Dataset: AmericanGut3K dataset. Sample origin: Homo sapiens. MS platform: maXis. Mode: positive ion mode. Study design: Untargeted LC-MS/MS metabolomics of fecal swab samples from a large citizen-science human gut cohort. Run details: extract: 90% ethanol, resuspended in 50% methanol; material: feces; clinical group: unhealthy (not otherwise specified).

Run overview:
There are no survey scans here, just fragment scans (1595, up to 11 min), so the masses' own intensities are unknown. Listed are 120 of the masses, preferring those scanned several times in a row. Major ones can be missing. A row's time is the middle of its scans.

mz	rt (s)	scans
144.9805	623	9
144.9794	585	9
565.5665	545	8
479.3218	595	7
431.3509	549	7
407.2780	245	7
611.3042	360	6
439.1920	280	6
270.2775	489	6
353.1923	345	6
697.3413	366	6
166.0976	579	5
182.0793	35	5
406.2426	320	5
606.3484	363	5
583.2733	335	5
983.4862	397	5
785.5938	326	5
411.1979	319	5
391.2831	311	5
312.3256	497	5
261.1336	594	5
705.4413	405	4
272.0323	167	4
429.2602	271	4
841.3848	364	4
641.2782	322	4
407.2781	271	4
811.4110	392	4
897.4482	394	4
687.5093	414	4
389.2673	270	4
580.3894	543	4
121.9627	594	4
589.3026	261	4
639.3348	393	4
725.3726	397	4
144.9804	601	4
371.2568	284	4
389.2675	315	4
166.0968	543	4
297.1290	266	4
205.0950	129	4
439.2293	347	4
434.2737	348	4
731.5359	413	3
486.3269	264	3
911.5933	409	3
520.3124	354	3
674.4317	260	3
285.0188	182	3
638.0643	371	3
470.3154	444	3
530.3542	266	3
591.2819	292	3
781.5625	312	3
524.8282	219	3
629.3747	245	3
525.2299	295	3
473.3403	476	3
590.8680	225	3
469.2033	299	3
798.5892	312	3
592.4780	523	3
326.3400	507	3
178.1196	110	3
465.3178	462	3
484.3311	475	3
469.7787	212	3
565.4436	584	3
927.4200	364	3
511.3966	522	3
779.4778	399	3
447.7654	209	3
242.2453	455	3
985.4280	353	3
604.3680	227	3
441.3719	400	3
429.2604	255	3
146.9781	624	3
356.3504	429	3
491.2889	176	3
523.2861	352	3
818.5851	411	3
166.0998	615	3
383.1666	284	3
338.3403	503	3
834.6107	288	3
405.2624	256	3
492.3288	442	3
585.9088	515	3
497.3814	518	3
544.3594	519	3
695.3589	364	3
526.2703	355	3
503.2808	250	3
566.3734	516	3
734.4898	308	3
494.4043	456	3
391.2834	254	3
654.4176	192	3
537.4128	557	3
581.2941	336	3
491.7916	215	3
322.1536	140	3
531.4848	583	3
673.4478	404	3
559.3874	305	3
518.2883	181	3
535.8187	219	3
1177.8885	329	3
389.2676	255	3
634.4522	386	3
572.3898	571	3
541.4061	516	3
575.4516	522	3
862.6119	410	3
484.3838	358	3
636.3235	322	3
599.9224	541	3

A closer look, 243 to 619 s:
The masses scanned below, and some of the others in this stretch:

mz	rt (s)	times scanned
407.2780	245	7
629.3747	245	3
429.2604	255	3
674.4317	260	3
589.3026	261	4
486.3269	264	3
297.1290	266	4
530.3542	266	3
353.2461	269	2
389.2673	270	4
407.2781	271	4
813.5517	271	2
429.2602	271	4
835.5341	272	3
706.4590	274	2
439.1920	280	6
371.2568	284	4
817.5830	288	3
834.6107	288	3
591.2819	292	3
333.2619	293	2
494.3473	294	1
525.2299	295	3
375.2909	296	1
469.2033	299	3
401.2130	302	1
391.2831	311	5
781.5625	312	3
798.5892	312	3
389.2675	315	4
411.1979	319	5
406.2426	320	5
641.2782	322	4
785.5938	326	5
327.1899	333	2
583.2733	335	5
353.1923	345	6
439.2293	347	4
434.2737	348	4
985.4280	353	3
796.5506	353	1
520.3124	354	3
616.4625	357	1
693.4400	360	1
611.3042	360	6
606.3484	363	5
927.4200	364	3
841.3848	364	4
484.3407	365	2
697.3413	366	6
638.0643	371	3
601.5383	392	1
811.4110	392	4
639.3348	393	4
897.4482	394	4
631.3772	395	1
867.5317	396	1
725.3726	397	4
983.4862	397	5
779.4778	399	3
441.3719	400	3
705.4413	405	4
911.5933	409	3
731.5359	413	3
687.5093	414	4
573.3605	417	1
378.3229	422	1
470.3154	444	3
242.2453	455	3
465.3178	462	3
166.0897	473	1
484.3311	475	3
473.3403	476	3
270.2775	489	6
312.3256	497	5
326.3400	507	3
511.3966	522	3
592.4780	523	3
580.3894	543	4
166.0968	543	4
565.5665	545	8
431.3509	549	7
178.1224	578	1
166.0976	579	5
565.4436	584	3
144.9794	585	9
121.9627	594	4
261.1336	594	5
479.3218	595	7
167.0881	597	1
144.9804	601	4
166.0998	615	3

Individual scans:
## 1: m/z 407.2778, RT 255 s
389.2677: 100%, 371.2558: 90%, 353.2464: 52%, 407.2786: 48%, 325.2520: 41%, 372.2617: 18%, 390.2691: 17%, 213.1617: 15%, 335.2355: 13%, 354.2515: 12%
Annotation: C24H38O5, [M+H]+: 3-alpha-7-beta-12-keto or an isomer (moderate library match). CC(CCC(=O)O)C1CCC2C3C(O)CC4CC(O)CCC4(C)C3CC(=O)C12C.
Peak formulas, by exact mass: 325.2520 C23H33O+; 335.2355 C24H31O+; 353.2464 C24H33O2+ (3 H2O lost); 371.2558 C24H35O3+ (2 H2O lost); 389.2677 C24H37O4+ (H2O lost); 407.2786 C24H39O5+ precursor

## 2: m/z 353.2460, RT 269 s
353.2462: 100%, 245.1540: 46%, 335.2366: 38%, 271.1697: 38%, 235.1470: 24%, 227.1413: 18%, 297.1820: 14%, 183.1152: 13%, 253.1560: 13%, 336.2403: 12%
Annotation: Ion formula probably C24H33O2+. A better scan would help confirm this.
Peak formulas, by exact mass: 183.1152 C14H15+ (C10H18O2 lost); 227.1413 C16H19O+ (C8H14O lost); 235.1470 C18H19+ (C6H14O2 lost); 245.1540 C16H21O2+ (C8H12 lost); 271.1697 C18H23O2+ (C6H10 lost); 335.2366 C24H31O+ (H2O lost); 353.2462 C24H33O2+ precursor

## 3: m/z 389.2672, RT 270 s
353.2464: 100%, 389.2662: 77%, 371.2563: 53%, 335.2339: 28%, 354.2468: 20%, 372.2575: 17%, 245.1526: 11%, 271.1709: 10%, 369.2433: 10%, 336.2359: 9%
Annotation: Ion formula C24H37O4+; adduct and structure open. Class: Steroids and steroid derivatives. A better scan would help confirm this.
Possible structures (probability): 23% 3,12-Diketocholanic acid, CC(CCC(=O)O)C1CCC2C3CCC4CC(=O)CCC4(C)C3CC(=O)C12C as [M+H]+; 6% 7-Ketodeoxycholic acid, CC(CCC(=O)O)C1CCC2C3C(=O)CC4CC(O)CCC4(C)C3CC(O)C12C as [M+H-H2O]+; 5% 3beta,7alpha,12alpha-Trihydroxychol-5-en-24-oic Acid, CC(CCC(=O)O)C1CCC2C3C(O)C=C4CC(O)CCC4(C)C3CC(O)C12C as [M+H-H2O]+; 66% something else
Peak formulas, by exact mass: 245.1526 C16H21O2+ (C8H16O2 lost); 353.2464 C24H33O2+ (2 H2O lost); 371.2563 C24H35O3+ (H2O lost); 389.2662 C24H37O4+ precursor

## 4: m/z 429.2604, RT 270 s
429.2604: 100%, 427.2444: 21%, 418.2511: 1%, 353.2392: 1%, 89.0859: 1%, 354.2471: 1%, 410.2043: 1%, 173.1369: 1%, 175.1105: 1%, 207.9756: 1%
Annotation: Ion formula probably C24H38NaO5+.

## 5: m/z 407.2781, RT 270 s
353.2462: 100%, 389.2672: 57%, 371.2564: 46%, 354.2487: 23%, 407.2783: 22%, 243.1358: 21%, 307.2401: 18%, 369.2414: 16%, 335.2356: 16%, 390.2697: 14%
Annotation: Tentatively 3-alpha-7-beta-12-keto, CC(CCC(=O)O)C1CCC2C3C(O)CC4CC(O)CCC4(C)C3CC(=O)C12C (C24H38O5, [M+H]+).
Possible structures for C24H38O5 [M+H]+ (probability): 57% 3-alpha-7-beta-12-keto, CC(CCC(=O)O)C1CCC2C3C(O)CC4CC(O)CCC4(C)C3CC(=O)C12C; 5% 3alpha,12beta-Dihydroxy-11-oxo-5beta-cholan-24-oic Acid, CC(CCC(=O)O)C1CCC2C3CCC4CC(O)CCC4(C)C3C(=O)C(O)C12C; 4% CC(CCC(=O)O)C1CC(=O)C2C3CCC4CC(O)CCC4(C)C3CC(O)C12C; 34% something else
Peak formulas, by exact mass: 307.2401 C23H31+; 335.2356 C24H31O+; 353.2462 C24H33O2+ (3 H2O lost); 371.2564 C24H35O3+ (2 H2O lost); 389.2672 C24H37O4+ (H2O lost); 407.2783 C24H39O5+ precursor

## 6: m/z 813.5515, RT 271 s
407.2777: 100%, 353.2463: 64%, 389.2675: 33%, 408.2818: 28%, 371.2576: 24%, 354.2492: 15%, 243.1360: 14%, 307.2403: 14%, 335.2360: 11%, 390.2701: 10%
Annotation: Comes out with scan 5, and the two masses fit one molecule, C24H38O5, as [M+H]+ there and [2M+H]+ here. The ion is then C48H77O10+.
Peak formulas, by exact mass: 243.1360 C16H19O2+; 307.2403 C23H31+; 335.2360 C24H31O+; 353.2463 C24H33O2+; 371.2576 C24H35O3+; 389.2675 C24H37O4+; 407.2777 C24H39O5+

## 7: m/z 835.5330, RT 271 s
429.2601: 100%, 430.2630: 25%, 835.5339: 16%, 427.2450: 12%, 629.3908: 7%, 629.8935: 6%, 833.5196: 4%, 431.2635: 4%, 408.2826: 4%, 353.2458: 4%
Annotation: Appears at about the same time as scan 5, and together they fit one molecule, C24H38O5, as [M+H]+ there and [2M+Na]+ here. The ion is then C48H76NaO10+.

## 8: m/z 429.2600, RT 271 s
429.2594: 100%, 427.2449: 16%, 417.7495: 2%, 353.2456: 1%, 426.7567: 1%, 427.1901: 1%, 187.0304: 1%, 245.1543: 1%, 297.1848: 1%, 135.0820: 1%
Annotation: Comes out with scan 5, and the two masses fit one molecule, C24H38O5, as [M+H]+ there and [M+Na]+ here. The ion is then C24H38NaO5+.

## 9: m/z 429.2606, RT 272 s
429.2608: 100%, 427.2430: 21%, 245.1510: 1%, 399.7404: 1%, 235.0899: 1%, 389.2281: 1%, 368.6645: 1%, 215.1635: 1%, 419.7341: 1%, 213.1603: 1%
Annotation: Comes out with scan 5, and together they fit one molecule, C24H38O5, as [M+H]+ there and [M+Na]+ here. That would make the ion C24H38NaO5+.

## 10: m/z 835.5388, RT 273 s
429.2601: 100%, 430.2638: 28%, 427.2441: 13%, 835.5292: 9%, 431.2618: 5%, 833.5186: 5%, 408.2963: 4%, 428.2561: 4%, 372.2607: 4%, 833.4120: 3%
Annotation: Elutes with scan 5, and the two masses fit one molecule, C24H38O5, as [M+H]+ there and [2M+Na]+ here. So this ion is probably C48H76NaO10+.
Peak formulas, by exact mass: 427.2441 C24H36NaO5+; 835.5292 C48H76NaO10+ precursor

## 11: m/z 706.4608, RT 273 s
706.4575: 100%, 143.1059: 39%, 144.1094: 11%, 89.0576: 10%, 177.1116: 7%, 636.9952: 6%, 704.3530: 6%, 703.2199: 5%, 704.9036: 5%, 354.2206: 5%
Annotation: Ion formula probably C32H68NO15+. A better scan would help confirm this.

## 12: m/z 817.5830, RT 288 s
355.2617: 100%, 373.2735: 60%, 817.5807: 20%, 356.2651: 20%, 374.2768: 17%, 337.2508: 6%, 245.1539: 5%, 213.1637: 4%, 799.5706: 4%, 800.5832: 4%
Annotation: Ion formula C48H81O10+; adduct and structure open. Class: Steroids and steroid derivatives.
Peak formulas, by exact mass: 213.1637 C16H21+; 245.1539 C16H21O2+; 337.2508 C24H33O+; 355.2617 C24H35O2+; 373.2735 C24H37O3+; 799.5706 C48H79O9+ (H2O lost); 817.5807 C48H81O10+ precursor

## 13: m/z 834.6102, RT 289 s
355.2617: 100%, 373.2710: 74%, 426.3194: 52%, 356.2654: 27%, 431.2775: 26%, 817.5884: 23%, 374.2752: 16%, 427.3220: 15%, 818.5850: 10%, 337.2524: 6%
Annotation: Ion formula C48H84NO10+; adduct and structure open. Class: Steroids and steroid derivatives.
Peak formulas, by exact mass: 337.2524 C24H33O+; 355.2617 C24H35O2+; 373.2710 C24H37O3+; 426.3194 C24H44NO5+; 431.2775 C26H39O5+; 818.5850 C48H82O10+•

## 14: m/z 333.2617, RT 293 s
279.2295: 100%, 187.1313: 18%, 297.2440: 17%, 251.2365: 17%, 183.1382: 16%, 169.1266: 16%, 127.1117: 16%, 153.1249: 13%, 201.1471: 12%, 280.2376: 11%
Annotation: Ion C18H37O5+, likely [M+H]+ of C18H36O5; structure open. Class: Fatty Acyls.
Possible structures for C18H36O5 [M+H]+ (probability): 9% 10,11,12-trihydroxyoctadecanoic acid, CCCCCCC(O)C(O)C(O)CCCCCCCCC(=O)O; 4% 9,11,12-trihydroxyoctadecanoic acid, CCCCCCC(O)C(O)CC(O)CCCCCCCC(=O)O; 4% 9,10,12-trihydroxyoctadecanoic acid, CCCCCCC(O)CC(O)C(O)CCCCCCCC(=O)O; 3% Isophloionolic acid, O=C(O)CCCCCCCC(O)C(O)CCCCCCCCO; 80% something else
Peak formulas, by exact mass: 127.1117 C8H15O+; 183.1382 C11H19O2+; 187.1313 C10H19O3+ (C8H18O2 lost); 201.1471 C11H21O3+ (C7H16O2 lost); 251.2365 C17H31O+; 279.2295 C18H31O2+ (3 H2O lost)

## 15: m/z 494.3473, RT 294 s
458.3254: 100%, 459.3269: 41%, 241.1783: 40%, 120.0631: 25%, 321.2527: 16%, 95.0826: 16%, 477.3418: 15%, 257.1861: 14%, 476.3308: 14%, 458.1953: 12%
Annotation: Ion formula C28H48NO6+; adduct and structure open. Class: Steroids and steroid derivatives.
Peak formulas, by exact mass: 241.1783 C14H25O3+; 458.3254 C28H44NO4+ (2 H2O lost); 477.3418 C28H47NO5+•

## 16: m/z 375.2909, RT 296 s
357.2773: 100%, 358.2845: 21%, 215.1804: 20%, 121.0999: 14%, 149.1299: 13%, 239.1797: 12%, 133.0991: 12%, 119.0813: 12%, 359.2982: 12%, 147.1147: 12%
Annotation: Ion formula C24H39O3+; adduct and structure open. Class: Steroids and steroid derivatives.
Peak formulas, by exact mass: 121.0999 C9H13+; 357.2773 C24H37O2+ (H2O lost); 358.2845 C24H38O2+•

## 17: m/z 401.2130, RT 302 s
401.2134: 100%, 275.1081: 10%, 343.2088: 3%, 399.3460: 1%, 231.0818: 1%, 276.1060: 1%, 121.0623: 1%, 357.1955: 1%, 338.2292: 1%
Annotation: Ion C18H34NaO8+, likely [M+Na]+ of C18H34O8; structure open. Class: Carboxylic acids and derivatives.
Possible structures for C18H34O8 [M+Na]+ (probability): 48% CCCCCCCC(=O)OCCOCCOCCOCCOCC(=O)O; 25% CCCCC(CC)C(=O)OCCOCCOCCOCCOCC(=O)O; 27% something else
Peak formulas, by exact mass: 121.0623 C6H10NaO+; 275.1081 C10H20NaO7+ (C8H14O lost); 401.2134 C18H34NaO8+ precursor

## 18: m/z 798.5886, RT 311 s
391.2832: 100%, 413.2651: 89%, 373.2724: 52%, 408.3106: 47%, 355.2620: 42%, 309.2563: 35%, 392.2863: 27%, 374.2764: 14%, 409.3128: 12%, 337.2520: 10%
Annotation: Ion formula C48H80NO8+; adduct and structure open. This ion alone may not settle the call.
Peak formulas, by exact mass: 309.2563 C23H33+; 337.2520 C24H33O+; 355.2620 C24H35O2+; 373.2724 C24H37O3+; 391.2832 C24H39O4+; 408.3106 C24H42NO4+; 413.2651 C26H37O4+

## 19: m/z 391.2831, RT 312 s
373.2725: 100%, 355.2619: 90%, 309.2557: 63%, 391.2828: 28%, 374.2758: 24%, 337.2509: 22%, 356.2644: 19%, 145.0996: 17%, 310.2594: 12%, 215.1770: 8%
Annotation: [M+H]+, C24H38O4, C1CC(C(C)CCC(=O)O)C2(C)C(=O)CC3C(CCC4CC(O)CCC43C)C12, 12-Ketolithocholic acid [level 2]. (Lipids and lipid-like molecules > Steroids and steroid derivatives).
Peak formulas, by exact mass: 309.2557 C23H33+; 337.2509 C24H33O+ (3 H2O lost); 355.2619 C24H35O2+ (2 H2O lost); 373.2725 C24H37O3+ (H2O lost); 391.2828 C24H39O4+ precursor

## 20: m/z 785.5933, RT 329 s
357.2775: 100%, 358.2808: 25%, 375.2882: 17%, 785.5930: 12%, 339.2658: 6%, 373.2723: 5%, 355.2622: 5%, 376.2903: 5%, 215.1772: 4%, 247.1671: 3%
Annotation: Ion formula C48H81O8+; adduct and structure open. Class: Steroids and steroid derivatives.
Peak formulas, by exact mass: 339.2658 C24H35O+; 355.2622 C24H35O2+; 357.2775 C24H37O2+; 373.2723 C24H37O3+; 375.2882 C24H39O3+; 785.5930 C48H81O8+ precursor

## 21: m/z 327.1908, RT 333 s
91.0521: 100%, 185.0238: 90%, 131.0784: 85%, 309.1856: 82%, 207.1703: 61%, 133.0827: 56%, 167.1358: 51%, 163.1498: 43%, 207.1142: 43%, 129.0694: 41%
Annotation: By mass alone: 129.0694 C10H9+. No confident formula. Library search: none.

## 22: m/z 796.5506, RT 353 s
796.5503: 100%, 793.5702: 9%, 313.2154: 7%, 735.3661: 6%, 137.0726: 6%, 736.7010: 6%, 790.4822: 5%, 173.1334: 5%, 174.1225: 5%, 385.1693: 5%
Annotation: Ion formula probably C42H80NNaO9P+. This ion alone may not settle the call.

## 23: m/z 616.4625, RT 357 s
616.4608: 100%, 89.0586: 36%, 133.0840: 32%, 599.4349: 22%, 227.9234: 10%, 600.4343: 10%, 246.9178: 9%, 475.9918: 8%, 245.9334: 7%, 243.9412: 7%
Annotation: Ion formula probably C30H66NO11+.

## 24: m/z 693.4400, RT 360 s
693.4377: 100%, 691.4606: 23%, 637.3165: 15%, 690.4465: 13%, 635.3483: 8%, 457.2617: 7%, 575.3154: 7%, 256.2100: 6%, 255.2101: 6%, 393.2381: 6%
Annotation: No confident formula. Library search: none.

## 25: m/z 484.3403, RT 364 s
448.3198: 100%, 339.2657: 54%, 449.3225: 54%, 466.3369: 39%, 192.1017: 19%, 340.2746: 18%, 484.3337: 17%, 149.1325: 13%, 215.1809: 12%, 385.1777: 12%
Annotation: Ion formula probably C30H46NO4+.
Peak formulas, by exact mass: 149.1325 C11H17+; 192.1017 C11H14NO2+; 339.2657 C24H35O+ (C6H11NO3 lost); 340.2746 C24H36O+•; 448.3198 C30H42NO2+ (2 H2O lost)

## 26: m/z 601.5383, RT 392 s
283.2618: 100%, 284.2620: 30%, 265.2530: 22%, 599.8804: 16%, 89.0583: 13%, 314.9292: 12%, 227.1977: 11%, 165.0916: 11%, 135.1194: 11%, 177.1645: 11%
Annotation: Ion formula probably C36H73O6+.
Peak formulas, by exact mass: 165.0916 C10H13O2+; 177.1645 C13H21+; 265.2530 C18H33O+; 283.2618 C18H35O2+

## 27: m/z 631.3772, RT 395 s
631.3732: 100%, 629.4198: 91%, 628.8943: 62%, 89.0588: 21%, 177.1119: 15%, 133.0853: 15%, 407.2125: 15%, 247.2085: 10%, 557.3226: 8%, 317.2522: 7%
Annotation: By mass alone: 89.0588 C4H9O2+. Often a marker: 89.0588 (polyethylene glycol unit); isomers are possible. No confident formula. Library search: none.

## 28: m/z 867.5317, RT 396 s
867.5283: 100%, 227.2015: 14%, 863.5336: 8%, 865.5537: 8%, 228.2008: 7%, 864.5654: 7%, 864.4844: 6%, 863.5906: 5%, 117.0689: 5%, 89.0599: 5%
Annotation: By mass alone: 117.0689 C9H9+, 89.0599 C4H9O2+. Often a marker: 89.0599 (polyethylene glycol unit); isomers are possible. No confident formula. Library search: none.

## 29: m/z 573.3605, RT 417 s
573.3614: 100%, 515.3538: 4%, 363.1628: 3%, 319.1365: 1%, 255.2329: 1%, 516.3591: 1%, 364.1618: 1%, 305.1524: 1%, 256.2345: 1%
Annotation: Ion C28H54NaO10+, likely [M+Na]+ of C28H54O10; structure open.
Possible structures for C28H54O10 [M+Na]+ (probability): 22% CCCCCCCCCCCCCC(=O)OCCOCCOCCOCCOCCOCCOCC(=O)O (in silico); 78% something else
Peak formulas, by exact mass: 255.2329 C16H31O2+; 573.3614 C28H54NaO10+ precursor

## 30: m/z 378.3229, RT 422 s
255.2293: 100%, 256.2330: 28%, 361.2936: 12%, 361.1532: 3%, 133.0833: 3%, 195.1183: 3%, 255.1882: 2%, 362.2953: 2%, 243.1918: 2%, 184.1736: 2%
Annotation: Ion C20H44NO5+, likely [M+NH4]+ of C20H40O5; structure open. Some main peaks are unassigned, so the spectrum may be mixed.

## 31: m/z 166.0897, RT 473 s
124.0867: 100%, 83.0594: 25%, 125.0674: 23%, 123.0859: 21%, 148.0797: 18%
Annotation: Losses from the precursor: H2O to 148.0797. No confident formula. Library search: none.

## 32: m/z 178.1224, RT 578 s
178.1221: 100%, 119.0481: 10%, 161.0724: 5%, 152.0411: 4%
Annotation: Ion formula C11H16NO+; adduct and structure open.
Peak formulas, by exact mass: 119.0481 C8H7O+ (C3H9N lost); 178.1221 C11H16NO+ precursor

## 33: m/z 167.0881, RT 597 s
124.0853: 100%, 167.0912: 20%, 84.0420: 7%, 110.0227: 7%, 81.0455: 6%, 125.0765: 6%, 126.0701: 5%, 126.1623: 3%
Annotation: No confident formula. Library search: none.

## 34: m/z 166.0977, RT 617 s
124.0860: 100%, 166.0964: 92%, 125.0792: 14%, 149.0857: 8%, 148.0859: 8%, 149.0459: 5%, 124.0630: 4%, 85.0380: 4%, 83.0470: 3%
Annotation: Ion C8H12N3O+, likely [M+H]+ of C8H11N3O; structure open. Class: Organonitrogen compounds.
Possible structures for C8H11N3O [M+H]+ (probability): 5% N-(4,6-dimethylpyrimidin-2-yl)acetamide, CC(=O)Nc1nc(C)cc(C)n1; 5% N-(2,5-dimethylpyrimidin-4-yl)acetamide, CC(=O)Nc1nc(C)ncc1C (in silico); 90% something else
Peak formulas, by exact mass: 124.0860 C6H10N3+ (C2H2O lost); 148.0859 C8H10N3+ (H2O lost); 166.0964 C8H12N3O+ precursor

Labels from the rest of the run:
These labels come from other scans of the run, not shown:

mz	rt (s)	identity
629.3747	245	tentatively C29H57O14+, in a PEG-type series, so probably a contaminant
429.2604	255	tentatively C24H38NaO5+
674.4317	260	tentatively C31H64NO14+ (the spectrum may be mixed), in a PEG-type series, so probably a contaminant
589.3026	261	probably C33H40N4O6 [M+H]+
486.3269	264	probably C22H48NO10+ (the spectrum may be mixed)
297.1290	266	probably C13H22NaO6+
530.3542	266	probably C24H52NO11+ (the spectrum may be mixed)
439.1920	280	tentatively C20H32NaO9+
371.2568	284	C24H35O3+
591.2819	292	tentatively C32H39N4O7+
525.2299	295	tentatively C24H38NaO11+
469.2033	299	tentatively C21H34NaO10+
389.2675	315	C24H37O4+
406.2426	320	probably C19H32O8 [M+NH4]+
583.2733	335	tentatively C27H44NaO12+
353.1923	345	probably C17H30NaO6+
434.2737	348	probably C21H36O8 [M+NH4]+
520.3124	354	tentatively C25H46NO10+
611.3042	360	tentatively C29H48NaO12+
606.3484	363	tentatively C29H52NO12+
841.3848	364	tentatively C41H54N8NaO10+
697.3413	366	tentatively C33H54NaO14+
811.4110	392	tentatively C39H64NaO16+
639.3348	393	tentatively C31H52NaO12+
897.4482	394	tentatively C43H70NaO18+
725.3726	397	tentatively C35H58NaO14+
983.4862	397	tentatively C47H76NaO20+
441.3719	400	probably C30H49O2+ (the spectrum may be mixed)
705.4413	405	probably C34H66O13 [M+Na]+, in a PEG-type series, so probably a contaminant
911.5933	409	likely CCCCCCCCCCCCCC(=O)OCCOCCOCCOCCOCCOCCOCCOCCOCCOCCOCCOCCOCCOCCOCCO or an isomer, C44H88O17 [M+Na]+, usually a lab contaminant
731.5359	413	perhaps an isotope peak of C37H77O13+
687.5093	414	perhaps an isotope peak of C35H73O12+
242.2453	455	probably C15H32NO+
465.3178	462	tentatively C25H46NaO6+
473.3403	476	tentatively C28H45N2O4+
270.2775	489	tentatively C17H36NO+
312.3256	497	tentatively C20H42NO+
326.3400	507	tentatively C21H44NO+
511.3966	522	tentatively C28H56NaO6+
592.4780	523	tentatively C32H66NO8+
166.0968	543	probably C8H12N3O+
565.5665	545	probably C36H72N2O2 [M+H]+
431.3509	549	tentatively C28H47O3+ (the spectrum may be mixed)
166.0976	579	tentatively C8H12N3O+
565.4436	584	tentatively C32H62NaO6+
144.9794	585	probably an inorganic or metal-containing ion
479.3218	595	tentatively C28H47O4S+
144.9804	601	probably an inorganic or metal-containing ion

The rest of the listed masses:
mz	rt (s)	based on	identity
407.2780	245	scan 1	tentatively 3-alpha-7-beta-12-keto or an isomer, C24H38O5 [M+H]+
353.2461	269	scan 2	tentatively C24H33O2+
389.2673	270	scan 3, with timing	probably [M+H-H2O]+ of the molecule that gives 407.2781 (tentatively 3-alpha-7-beta-12-keto)
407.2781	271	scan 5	tentatively 3-alpha-7-beta-12-keto, C24H38O5 [M+H]+
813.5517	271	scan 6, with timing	probably [2M+H]+ of the molecule that gives 407.2781 (tentatively 3-alpha-7-beta-12-keto)
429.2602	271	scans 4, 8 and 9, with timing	probably [M+Na]+ of the molecule that gives 407.2781 (tentatively 3-alpha-7-beta-12-keto)
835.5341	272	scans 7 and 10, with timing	probably [2M+Na]+ of the molecule that gives 407.2781 (tentatively 3-alpha-7-beta-12-keto)
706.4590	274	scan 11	tentatively C32H68NO15+
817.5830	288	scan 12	C48H81O10+
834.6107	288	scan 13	C48H84NO10+
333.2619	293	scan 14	probably C18H36O5 [M+H]+
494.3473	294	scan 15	C28H48NO6+
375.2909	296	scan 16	C24H39O3+
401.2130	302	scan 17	probably C18H34O8 [M+Na]+
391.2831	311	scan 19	putatively 12-Ketolithocholic acid, C24H38O4 [M+H]+
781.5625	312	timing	probably [2M+H]+ of the molecule that gives 391.2831 (putatively 12-Ketolithocholic acid)
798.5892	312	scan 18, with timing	probably [2M+NH4]+ of the molecule that gives 391.2831 (putatively 12-Ketolithocholic acid)
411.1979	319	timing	probably [M+Na]+ of the molecule that gives 406.2426 (C19H32O8)
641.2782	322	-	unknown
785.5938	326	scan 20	C48H81O8+
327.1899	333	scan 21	unknown
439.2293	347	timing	probably [M+Na]+ of the molecule that gives 434.2737 (C21H36O8)
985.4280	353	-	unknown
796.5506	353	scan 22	tentatively C42H80NNaO9P+
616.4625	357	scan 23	tentatively C30H66NO11+
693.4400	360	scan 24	unknown
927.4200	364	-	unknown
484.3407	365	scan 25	tentatively C30H46NO4+
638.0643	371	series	likely an ethoxylated polymer, one of a series 44.026 Da apart in neutral mass
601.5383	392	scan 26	tentatively C36H73O6+
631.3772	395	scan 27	unknown
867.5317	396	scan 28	unknown
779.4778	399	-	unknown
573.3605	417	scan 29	probably C28H54O10 [M+Na]+, in a PEG-type series, so probably a contaminant
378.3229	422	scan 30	probably C20H40O5 [M+NH4]+ (the spectrum may be mixed)
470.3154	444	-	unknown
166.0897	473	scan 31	unknown
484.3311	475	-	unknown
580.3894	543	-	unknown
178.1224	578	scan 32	C11H16NO+
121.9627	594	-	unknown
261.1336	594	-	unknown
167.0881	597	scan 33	unknown
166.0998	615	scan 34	probably C8H11N3O [M+H]+

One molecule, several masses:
- At 271 s, 5 masses probably come from one molecule, tentatively 3-alpha-7-beta-12-keto (C24H38O5): 407.2781 [M+H]+, 429.2602 [M+Na]+, 389.2673 [M+H-H2O]+, 813.5517 [2M+H]+ and 835.5341 [2M+Na]+.
- At 311 s, 3 masses probably come from one molecule, putatively 12-Ketolithocholic acid (C24H38O4): 391.2831 [M+H]+, 781.5625 [2M+H]+ and 798.5892 [2M+NH4]+.
- At 320 s, 2 masses probably come from one molecule, C19H32O8: 406.2426 [M+NH4]+ and 411.1979 [M+Na]+.
- At 348 s, 2 masses probably come from one molecule, C21H36O8: 434.2737 [M+NH4]+ and 439.2293 [M+Na]+.